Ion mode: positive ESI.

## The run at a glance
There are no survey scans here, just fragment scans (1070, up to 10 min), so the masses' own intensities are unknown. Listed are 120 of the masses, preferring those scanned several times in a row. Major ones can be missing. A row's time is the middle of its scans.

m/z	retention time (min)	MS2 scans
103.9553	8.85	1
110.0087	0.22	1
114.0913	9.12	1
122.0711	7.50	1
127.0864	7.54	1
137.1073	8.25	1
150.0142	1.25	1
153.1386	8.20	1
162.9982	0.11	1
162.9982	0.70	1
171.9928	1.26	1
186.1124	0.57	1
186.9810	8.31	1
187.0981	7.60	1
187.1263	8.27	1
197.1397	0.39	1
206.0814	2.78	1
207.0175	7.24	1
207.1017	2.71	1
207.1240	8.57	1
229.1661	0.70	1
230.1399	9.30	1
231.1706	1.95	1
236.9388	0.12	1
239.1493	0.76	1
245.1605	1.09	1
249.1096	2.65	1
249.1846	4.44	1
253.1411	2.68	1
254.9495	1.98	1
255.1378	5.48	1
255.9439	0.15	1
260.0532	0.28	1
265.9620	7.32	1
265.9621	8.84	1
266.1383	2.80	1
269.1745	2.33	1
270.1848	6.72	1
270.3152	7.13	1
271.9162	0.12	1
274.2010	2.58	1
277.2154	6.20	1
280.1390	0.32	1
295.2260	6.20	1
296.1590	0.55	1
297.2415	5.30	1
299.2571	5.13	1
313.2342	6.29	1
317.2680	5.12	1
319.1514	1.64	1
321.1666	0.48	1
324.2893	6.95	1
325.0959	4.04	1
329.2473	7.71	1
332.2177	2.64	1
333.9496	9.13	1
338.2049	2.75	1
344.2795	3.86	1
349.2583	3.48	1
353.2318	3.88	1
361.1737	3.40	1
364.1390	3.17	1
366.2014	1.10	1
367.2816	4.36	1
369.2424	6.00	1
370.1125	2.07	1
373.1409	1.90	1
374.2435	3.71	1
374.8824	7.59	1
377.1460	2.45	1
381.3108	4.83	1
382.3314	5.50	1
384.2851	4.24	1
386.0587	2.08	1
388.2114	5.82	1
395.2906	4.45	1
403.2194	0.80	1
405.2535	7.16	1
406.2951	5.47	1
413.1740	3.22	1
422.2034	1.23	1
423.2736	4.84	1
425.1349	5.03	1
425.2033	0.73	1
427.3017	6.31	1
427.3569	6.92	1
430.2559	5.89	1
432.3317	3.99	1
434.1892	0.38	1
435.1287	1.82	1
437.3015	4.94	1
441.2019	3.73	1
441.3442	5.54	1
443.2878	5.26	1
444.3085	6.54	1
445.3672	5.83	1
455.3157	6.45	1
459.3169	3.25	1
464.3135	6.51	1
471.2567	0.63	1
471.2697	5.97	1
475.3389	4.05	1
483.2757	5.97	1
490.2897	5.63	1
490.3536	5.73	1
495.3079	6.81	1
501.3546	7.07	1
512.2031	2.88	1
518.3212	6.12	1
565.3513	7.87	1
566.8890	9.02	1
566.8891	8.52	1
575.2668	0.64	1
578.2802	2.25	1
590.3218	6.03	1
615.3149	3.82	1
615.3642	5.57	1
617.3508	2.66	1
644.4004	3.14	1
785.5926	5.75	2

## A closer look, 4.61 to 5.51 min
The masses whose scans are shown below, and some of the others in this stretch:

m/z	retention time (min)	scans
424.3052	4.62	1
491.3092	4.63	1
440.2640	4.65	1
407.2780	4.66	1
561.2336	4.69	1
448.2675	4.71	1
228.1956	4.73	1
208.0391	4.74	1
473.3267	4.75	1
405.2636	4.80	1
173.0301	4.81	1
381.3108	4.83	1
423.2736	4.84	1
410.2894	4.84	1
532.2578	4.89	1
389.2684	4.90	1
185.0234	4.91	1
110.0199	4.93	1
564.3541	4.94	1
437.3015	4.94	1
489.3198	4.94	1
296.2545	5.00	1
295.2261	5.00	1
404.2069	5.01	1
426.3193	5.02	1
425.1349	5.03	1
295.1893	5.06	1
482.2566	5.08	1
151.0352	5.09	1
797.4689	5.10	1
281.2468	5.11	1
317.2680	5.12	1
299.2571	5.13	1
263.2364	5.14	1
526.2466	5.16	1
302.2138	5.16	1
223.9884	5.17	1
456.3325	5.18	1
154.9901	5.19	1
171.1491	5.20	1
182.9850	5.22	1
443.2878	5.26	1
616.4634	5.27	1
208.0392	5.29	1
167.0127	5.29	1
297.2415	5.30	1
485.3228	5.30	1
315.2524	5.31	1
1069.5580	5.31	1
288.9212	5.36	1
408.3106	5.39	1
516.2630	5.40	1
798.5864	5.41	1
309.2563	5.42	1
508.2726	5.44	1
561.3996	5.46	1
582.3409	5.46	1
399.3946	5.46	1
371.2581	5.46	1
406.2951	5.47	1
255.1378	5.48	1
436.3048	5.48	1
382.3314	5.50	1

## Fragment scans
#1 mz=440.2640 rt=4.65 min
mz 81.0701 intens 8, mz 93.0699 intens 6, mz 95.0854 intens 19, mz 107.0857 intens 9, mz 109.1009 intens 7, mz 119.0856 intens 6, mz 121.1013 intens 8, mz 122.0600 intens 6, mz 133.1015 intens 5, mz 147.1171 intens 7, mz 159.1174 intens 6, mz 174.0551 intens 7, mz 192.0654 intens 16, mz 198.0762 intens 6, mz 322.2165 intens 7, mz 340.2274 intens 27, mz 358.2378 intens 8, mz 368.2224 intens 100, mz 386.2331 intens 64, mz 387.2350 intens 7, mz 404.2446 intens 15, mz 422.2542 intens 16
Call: Composition C23H38NO7+; not identified further.
Annotated peaks: m/z 81.0701 C6H9+; m/z 93.0699 C7H9+; m/z 95.0854 C7H11+; m/z 107.0857 C8H11+; m/z 109.1009 C8H13+; m/z 119.0856 C9H11+; m/z 121.1013 C9H13+; m/z 122.0600 C7H8NO+; m/z 133.1015 C10H13+; m/z 147.1171 C11H15+; m/z 159.1174 C12H15+; m/z 174.0551 C10H8NO2+; m/z 192.0654 C10H10NO3+; m/z 198.0762 C9H12NO4+; m/z 322.2165 C22H28NO+; m/z 340.2274 C22H30NO2+; m/z 358.2378 C22H32NO3+; m/z 368.2224 C23H30NO3+; m/z 386.2331 C23H32NO4+ (3 H2O lost); m/z 404.2446 C23H34NO5+ (2 H2O lost); m/z 422.2542 C23H36NO6+ (H2O lost)

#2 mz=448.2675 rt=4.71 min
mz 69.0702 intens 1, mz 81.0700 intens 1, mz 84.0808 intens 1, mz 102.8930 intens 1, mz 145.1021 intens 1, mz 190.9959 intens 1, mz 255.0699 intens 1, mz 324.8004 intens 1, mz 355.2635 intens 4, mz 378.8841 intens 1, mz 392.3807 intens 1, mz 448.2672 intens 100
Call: Fragments with one fitting formula: 84.0808 C5H10N+, 81.0700 C6H9+, 69.0702 C5H9+.

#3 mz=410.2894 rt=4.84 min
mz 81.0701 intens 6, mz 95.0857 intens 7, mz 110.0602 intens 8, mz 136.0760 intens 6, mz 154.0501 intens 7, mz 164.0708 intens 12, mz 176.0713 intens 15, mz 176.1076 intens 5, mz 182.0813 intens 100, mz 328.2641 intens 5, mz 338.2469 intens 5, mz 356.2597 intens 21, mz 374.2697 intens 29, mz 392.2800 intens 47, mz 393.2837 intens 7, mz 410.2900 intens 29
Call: Composition C23H40NO5+; not identified further.
Annotated peaks: m/z 81.0701 C6H9+; m/z 95.0857 C7H11+; m/z 110.0602 C6H8NO+; m/z 136.0760 C8H10NO+; m/z 154.0501 C7H8NO3+; m/z 164.0708 C9H10NO2+; m/z 176.0713 C10H10NO2+; m/z 176.1076 C11H14NO+; m/z 182.0813 C9H12NO3+; m/z 328.2641 C22H34NO+; m/z 338.2469 C23H32NO+; m/z 356.2597 C23H34NO2+ (3 H2O lost); m/z 374.2697 C23H36NO3+ (2 H2O lost); m/z 392.2800 C23H38NO4+ (H2O lost); m/z 410.2900 precursor

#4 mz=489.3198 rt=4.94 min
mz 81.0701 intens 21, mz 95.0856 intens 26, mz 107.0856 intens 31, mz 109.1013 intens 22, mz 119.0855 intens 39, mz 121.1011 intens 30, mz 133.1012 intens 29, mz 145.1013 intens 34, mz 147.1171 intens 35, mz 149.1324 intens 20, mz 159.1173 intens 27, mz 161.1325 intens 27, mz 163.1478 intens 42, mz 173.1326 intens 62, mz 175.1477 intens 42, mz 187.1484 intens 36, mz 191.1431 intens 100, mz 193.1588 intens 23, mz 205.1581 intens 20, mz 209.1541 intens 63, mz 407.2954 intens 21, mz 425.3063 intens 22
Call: Ion C29H45O6+, likely [M+H]+ of C29H44O6; structure open.
Annotated peaks: m/z 81.0701 C6H9+; m/z 95.0856 C7H11+; m/z 107.0856 C8H11+; m/z 109.1013 C8H13+; m/z 119.0855 C9H11+; m/z 121.1011 C9H13+; m/z 133.1012 C10H13+; m/z 145.1013 C11H13+; m/z 147.1171 C11H15+; m/z 149.1324 C11H17+; m/z 159.1173 C12H15+; m/z 161.1325 C12H17+; m/z 163.1478 C12H19+; m/z 173.1326 C13H17+; m/z 175.1477 C13H19+; m/z 187.1484 C14H19+; m/z 191.1431 C13H19O+; m/z 193.1588 C13H21O+; m/z 205.1581 C14H21O+; m/z 209.1541 C13H21O2+; m/z 407.2954 C28H39O2+; m/z 425.3063 C28H41O3+ (CH2O2 + H2O lost)
Possible structures for C29H44O6 [M+H]+ (probability): CC1(C)CCC2(C(=O)O)CCC3=C(CCC4C3(C)CCC3C4(C)CC(O)C(O)C3(C)C(=O)O)C2C1 0.16; none of these 0.84

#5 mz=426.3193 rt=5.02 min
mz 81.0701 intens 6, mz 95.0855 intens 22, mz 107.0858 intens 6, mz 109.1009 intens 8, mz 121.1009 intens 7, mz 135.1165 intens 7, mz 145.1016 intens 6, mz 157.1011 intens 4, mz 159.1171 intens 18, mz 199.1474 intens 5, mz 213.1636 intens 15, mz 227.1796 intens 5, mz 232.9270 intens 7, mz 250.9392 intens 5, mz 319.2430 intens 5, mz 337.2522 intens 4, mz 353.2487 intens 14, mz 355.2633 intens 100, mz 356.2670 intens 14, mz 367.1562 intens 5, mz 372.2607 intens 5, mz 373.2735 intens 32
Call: Tentatively Muricholic acid, CC(CCC(=O)O)C1CCC2C3C(O)C(O)C4CC(O)CCC4(C)C3CCC12C (C24H40O5, [M+NH4]+).
Annotated peaks: m/z 81.0701 C6H9+; m/z 95.0855 C7H11+; m/z 107.0858 C8H11+; m/z 109.1009 C8H13+; m/z 121.1009 C9H13+; m/z 135.1165 C10H15+; m/z 145.1016 C11H13+; m/z 157.1011 C12H13+; m/z 159.1171 C12H15+; m/z 199.1474 C15H19+; m/z 213.1636 C16H21+; m/z 227.1796 C17H23+; m/z 337.2522 C24H33O+; m/z 355.2633 C24H35O2+; m/z 373.2735 C24H37O3+ (2 H2O + NH3 lost)
Possible structures for C24H40O5 [M+NH4]+ (probability): Muricholic acid, CC(CCC(=O)O)C1CCC2C3C(O)C(O)C4CC(O)CCC4(C)C3CCC12C 0.70; CC(CCC(=O)O)C1CCC2C3C(O)CC4CC(O)CCC4(C)C3C(O)CC12C 0.05; none of these 0.25

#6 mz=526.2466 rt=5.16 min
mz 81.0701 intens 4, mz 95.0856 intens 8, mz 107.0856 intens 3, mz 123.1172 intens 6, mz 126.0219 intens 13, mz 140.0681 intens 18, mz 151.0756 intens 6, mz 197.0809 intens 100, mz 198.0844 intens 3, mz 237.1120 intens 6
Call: Tentative composition C26H40NO8S+. This scan alone may not settle the call.
Annotated peaks: m/z 95.0856 C7H11+; m/z 123.1172 C9H15+; m/z 126.0219 C2H8NO3S+; m/z 151.0756 C9H11O2+; m/z 197.0809 C10H13O4+; m/z 237.1120 C13H17O4+
Possible structures for C26H39NO8S [M+H]+ (probability): COc1c(O)c(C)c(CC=C(C)CCC=C(C)CCC=C(C)C(=O)NCCS(=O)(=O)O)c(O)c1OC (in silico) 0.10; none of these 0.90

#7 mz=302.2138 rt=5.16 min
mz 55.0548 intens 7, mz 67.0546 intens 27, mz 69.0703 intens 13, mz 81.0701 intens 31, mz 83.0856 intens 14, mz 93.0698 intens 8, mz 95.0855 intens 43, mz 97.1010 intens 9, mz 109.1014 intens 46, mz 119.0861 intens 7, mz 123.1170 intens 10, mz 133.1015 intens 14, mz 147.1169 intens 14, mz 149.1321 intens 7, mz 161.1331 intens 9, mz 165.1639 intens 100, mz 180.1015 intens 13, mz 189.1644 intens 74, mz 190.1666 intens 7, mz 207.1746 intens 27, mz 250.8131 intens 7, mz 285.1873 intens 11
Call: Tentative composition C16H32NO2S+.
Annotated peaks: m/z 55.0548 C4H7+; m/z 67.0546 C5H7+; m/z 69.0703 C5H9+; m/z 81.0701 C6H9+; m/z 83.0856 C6H11+; m/z 93.0698 C7H9+; m/z 95.0855 C7H11+; m/z 97.1010 C7H13+; m/z 109.1014 C8H13+; m/z 119.0861 C9H11+; m/z 123.1170 C9H15+; m/z 133.1015 C10H13+; m/z 147.1169 C11H15+; m/z 149.1321 C11H17+; m/z 161.1331 C12H17+; m/z 165.1639 C12H21+; m/z 189.1644 C14H21+; m/z 207.1746 C14H23O+; m/z 285.1873 C16H29O2S+ (NH3 lost)

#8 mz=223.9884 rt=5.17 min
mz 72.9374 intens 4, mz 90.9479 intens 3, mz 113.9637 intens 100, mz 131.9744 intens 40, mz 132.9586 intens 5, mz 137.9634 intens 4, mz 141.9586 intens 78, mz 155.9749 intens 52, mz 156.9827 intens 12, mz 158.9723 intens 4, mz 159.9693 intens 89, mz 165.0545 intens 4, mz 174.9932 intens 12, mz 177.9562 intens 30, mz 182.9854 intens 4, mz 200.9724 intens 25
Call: Likely inorganic or metal-containing ion.

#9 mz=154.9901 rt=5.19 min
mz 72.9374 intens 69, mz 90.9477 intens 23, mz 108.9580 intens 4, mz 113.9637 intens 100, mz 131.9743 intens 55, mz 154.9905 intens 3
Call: Likely inorganic or metal-containing ion.

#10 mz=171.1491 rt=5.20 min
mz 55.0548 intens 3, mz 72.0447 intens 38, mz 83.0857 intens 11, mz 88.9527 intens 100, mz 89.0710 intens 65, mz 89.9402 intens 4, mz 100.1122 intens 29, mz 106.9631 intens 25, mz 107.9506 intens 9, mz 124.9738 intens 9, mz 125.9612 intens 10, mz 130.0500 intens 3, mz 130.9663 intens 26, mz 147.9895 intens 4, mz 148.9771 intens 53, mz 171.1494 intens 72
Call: Ion C9H19N2O+, likely [M+H]+ of C9H18N2O; structure open.

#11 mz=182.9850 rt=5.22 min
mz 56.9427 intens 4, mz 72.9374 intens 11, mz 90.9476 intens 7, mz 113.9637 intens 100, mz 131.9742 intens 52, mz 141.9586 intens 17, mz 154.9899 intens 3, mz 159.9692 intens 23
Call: Likely inorganic or metal-containing ion.

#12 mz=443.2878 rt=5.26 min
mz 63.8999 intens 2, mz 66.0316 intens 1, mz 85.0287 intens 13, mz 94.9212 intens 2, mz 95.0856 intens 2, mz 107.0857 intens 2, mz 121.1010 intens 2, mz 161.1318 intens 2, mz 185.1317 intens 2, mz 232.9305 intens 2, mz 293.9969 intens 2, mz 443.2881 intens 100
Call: Composition C24H40N2NaO4+; not identified further. Another ion of the same compound would help confirm this.
Annotated peaks: m/z 66.0316 C2H5NNa+; m/z 85.0287 C4H5O2+; m/z 95.0856 C7H11+; m/z 107.0857 C8H11+; m/z 121.1010 C9H13+; m/z 161.1318 C12H17+; m/z 185.1317 C14H17+; m/z 443.2881 precursor

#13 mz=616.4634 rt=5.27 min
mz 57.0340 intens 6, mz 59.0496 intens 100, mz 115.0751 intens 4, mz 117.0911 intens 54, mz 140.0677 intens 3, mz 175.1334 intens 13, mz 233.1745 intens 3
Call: Tentatively PPG (10), CC(O)COC(C)COC(C)COC(C)COC(C)COC(C)COC(C)COC(C)COC(C)COC(C)CO (C30H62O11, [M+NH4]+). Class: Organooxygen compounds.
Annotated peaks: m/z 57.0340 C3H5O+; m/z 59.0496 C3H7O+; m/z 115.0751 C6H11O2+; m/z 117.0911 C6H13O2+; m/z 175.1334 C9H19O3+
Possible structures for C30H62O11 [M+NH4]+ (probability): PPG (10), CC(O)COC(C)COC(C)COC(C)COC(C)COC(C)COC(C)COC(C)COC(C)COC(C)CO 0.68; CC(O)COC(C)COC(C)COC(C)COC(C)COCC(C)OCC(C)OCC(C)OCC(C)OCC(C)O 0.06; none of these 0.26

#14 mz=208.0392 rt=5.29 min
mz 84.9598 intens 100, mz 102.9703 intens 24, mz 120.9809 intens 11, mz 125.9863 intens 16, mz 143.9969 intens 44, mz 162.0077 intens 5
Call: Likely calcium adduct ion: CaC7H10N3O2+.

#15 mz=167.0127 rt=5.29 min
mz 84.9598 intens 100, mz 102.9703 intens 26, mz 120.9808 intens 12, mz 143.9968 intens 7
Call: Likely inorganic or metal-containing ion.

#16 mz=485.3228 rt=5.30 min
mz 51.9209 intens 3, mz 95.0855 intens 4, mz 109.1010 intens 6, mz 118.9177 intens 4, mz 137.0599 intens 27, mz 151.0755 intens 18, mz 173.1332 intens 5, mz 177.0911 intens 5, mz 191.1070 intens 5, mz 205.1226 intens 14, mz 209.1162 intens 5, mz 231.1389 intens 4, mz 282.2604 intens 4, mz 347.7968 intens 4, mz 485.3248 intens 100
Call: Tentative composition C28H46NaO5+. Another ion of the same compound would help confirm this.
Annotated peaks: m/z 95.0855 C7H11+; m/z 109.1010 C8H13+; m/z 137.0599 C8H9O2+; m/z 151.0755 C9H11O2+; m/z 173.1332 C13H17+; m/z 177.0911 C11H13O2+; m/z 191.1070 C12H15O2+; m/z 205.1226 C13H17O2+; m/z 231.1389 C15H19O2+; m/z 485.3248 precursor

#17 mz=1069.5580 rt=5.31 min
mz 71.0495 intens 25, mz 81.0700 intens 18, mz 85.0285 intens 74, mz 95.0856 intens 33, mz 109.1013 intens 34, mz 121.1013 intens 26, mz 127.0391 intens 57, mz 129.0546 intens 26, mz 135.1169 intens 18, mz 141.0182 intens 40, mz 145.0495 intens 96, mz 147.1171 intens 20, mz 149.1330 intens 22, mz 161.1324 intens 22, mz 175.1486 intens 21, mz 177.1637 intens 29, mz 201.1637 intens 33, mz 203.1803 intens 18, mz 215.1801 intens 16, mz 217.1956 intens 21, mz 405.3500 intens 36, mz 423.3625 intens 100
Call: Fragments with one fitting formula: 161.1324 C12H17+, 149.1330 C11H17+, 147.1171 C11H15+, 135.1169 C10H15+, 129.0546 C6H9O3+, 127.0391 C6H7O3+, 121.1013 C9H13+, 109.1013 C8H13+, 95.0856 C7H11+, 85.0285 C4H5O2+, 81.0700 C6H9+, 71.0495 C4H7O+.

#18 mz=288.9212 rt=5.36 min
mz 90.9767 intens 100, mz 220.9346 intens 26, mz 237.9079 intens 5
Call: Likely inorganic or metal-containing ion.

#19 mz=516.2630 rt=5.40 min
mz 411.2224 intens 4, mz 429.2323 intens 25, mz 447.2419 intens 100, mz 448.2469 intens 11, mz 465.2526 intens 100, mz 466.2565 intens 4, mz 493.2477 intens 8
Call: Ranked ion formulas (unconfirmed): C25H42NO8S+ 0.22.

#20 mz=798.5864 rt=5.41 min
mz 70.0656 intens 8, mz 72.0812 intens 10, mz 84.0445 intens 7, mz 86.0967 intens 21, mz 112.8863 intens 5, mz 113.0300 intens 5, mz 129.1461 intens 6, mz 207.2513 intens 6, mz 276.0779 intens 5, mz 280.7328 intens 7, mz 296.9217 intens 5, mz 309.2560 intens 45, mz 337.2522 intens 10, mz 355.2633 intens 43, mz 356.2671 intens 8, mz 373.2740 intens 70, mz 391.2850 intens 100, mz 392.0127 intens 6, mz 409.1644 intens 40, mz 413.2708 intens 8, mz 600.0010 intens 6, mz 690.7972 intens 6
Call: Likely 12-Ketolithocholic acid, CC(CCC(=O)O)C1CCC2C3CCC4CC(O)CCC4(C)C3CC(=O)C12C or a close isomer (C24H38O4, [2M+NH4]+). Class: Steroids and steroid derivatives. Another ion of the same compound would help confirm this.
Annotated peaks: m/z 70.0656 C4H8N+; m/z 72.0812 C4H10N+; m/z 84.0445 C4H6NO+; m/z 86.0967 C5H12N+; m/z 337.2522 C24H33O+; m/z 355.2633 C24H35O2+; m/z 373.2740 C24H37O3+; m/z 391.2850 C24H39O4+; m/z 409.1644 C24H25O6+

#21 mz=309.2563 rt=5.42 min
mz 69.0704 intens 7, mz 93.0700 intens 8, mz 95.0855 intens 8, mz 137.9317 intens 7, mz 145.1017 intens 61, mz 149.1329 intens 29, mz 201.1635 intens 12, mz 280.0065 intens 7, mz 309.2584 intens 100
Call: Tentative composition C23H33+. May be an in-source fragment.
Annotated peaks: m/z 69.0704 C5H9+; m/z 93.0700 C7H9+; m/z 95.0855 C7H11+; m/z 145.1017 C11H13+; m/z 149.1329 C11H17+; m/z 201.1635 C15H21+; m/z 309.2584 precursor

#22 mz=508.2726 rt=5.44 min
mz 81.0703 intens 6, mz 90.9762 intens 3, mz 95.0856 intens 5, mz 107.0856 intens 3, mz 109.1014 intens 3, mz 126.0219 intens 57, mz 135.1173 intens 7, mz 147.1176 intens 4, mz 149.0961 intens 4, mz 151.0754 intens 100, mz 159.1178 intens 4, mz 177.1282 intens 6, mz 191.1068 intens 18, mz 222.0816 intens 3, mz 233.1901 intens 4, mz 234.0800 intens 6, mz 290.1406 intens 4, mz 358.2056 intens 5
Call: Ion C27H42NO6S+, likely [M+H]+ of C27H41NO6S; structure open.
Annotated peaks: m/z 81.0703 C6H9+; m/z 95.0856 C7H11+; m/z 126.0219 C2H8NO3S+; m/z 135.1173 C10H15+; m/z 151.0754 C9H11O2+; m/z 159.1178 C12H15+; m/z 177.1282 C12H17O+; m/z 191.1068 C12H15O2+; m/z 233.1901 C16H25O+; m/z 234.0800 C9H16NO4S+; m/z 358.2056 C18H32NO4S+
Possible structures for C27H41NO6S [M+H]+ (probability): CC(=CCCC1(C)CCc2cc(O)c(C)c(C)c2O1)CCC=C(C)CCC(=O)NCCS(=O)(=O)O (in silico) 0.21; none of these 0.79

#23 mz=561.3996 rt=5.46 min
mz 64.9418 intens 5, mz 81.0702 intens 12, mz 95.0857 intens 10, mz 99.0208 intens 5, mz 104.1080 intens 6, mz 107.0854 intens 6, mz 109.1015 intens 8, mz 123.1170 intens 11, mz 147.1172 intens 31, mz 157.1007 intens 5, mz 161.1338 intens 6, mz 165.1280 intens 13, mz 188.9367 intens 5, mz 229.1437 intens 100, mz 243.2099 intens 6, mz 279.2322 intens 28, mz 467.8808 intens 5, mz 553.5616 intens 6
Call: Ion C30H57O9+, likely [M+H]+ of C30H56O9; structure open.
Annotated peaks: m/z 81.0702 C6H9+; m/z 95.0857 C7H11+; m/z 107.0854 C8H11+; m/z 109.1015 C8H13+; m/z 123.1170 C9H15+; m/z 147.1172 C11H15+; m/z 157.1007 C12H13+; m/z 165.1280 C11H17O+; m/z 229.1437 C12H21O4+; m/z 243.2099 C18H27+; m/z 279.2322 C18H31O2+

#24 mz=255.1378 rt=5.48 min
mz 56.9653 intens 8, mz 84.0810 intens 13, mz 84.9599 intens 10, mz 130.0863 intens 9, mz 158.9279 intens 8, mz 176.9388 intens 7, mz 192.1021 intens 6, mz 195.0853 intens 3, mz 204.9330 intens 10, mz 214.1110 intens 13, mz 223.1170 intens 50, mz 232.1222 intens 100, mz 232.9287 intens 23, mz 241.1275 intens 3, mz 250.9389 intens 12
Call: Fragments with one fitting formula: 84.0810 C5H10N+.

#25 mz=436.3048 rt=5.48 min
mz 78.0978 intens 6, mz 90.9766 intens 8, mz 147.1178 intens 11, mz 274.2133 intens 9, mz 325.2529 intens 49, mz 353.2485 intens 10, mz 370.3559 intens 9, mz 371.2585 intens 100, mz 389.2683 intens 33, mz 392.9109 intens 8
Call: Tentative composition C25H42NO5+.
Annotated peaks: m/z 147.1178 C11H15+; m/z 325.2529 C23H33O+; m/z 353.2485 C24H33O2+; m/z 371.2585 C24H35O3+; m/z 389.2683 C24H37O4+ (CH5NO lost)

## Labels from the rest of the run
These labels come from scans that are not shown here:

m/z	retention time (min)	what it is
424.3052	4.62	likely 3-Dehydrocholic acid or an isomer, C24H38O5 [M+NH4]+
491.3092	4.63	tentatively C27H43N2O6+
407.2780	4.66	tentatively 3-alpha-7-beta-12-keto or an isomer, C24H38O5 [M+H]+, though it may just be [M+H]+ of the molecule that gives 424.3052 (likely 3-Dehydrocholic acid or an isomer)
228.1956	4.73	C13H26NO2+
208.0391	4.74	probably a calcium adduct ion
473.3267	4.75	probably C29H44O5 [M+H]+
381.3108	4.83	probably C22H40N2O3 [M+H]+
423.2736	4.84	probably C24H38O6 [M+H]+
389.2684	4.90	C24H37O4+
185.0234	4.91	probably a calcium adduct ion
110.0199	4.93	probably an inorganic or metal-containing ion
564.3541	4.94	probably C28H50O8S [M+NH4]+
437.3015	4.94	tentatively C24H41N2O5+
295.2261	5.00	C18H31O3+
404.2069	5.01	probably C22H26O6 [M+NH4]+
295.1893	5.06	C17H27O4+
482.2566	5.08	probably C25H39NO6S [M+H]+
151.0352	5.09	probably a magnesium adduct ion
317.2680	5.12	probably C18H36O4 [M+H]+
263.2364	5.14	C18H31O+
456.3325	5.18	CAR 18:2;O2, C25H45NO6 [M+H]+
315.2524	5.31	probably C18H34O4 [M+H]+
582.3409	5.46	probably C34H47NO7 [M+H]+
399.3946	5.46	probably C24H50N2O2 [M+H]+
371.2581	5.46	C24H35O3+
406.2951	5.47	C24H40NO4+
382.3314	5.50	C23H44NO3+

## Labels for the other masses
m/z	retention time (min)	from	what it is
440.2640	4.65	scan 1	C23H38NO7+
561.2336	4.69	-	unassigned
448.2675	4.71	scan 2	unassigned
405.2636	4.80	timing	probably [M+H-H2O]+ of the molecule that gives 423.2736 (C24H38O6)
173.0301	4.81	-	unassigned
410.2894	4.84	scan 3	C23H40NO5+
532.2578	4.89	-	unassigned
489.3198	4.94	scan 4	probably C29H44O6 [M+H]+
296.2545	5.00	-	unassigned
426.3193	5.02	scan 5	tentatively Muricholic acid, C24H40O5 [M+NH4]+
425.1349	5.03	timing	probably [M+K]+ of the molecule that gives 404.2069 (C22H26O6)
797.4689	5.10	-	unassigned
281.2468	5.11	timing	probably [M+H-2H2O]+ of the molecule that gives 317.2680 (C18H36O4)
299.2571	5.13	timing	probably [M+H-H2O]+ of the molecule that gives 317.2680 (C18H36O4)
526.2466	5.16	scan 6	tentatively C26H40NO8S+
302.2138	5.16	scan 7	tentatively C16H32NO2S+
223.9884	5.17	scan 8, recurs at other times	probably an inorganic or metal-containing ion (perhaps background, or a peak's tail)
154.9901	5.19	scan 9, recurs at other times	probably an inorganic or metal-containing ion (perhaps background, or a peak's tail)
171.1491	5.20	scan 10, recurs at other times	probably C9H18N2O [M+H]+ (perhaps background, or a peak's tail)
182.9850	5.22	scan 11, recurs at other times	probably an inorganic or metal-containing ion (perhaps background, or a peak's tail)
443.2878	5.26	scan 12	probably C24H40N2NaO4+
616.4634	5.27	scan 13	tentatively PPG (10), C30H62O11 [M+NH4]+, usually a lab contaminant
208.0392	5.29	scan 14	probably a calcium adduct ion
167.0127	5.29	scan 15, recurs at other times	probably an inorganic or metal-containing ion (perhaps background, or a peak's tail)
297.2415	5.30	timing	probably [M+H-H2O]+ of the molecule that gives 315.2524 (C18H34O4)
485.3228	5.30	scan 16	tentatively C28H46NaO5+
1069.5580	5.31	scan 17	unassigned
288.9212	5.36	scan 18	probably an inorganic or metal-containing ion
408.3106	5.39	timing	probably [M+NH4]+ of the molecule that gives 798.5864 (likely 12-Ketolithocholic acid or an isomer)
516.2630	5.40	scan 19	unassigned
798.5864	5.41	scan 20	likely 12-Ketolithocholic acid or an isomer, C24H38O4 [2M+NH4]+
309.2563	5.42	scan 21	tentatively C23H33+
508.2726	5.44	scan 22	probably C27H41NO6S [M+H]+
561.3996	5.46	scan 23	probably C30H56O9 [M+H]+
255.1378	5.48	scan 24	unassigned
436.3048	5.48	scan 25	tentatively C25H42NO5+

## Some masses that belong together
- At 4.84 min, 2 masses probably come from one molecule, C24H38O6: 423.2736 [M+H]+ and 405.2636 [M+H-H2O]+.
- At 5.01 min, 2 masses probably come from one molecule, C22H26O6: 404.2069 [M+NH4]+ and 425.1349 [M+K]+.
- At 5.12 min, 3 masses probably come from one molecule, C18H36O4: 317.2680 [M+H]+, 299.2571 [M+H-H2O]+ and 281.2468 [M+H-2H2O]+.
- At 5.31 min, 2 masses probably come from one molecule, C18H34O4: 315.2524 [M+H]+ and 297.2415 [M+H-H2O]+.
- At 5.41 min, 2 masses probably come from one molecule, likely 12-Ketolithocholic acid or an isomer (C24H38O4): 798.5864 [2M+NH4]+ and 408.3106 [M+NH4]+.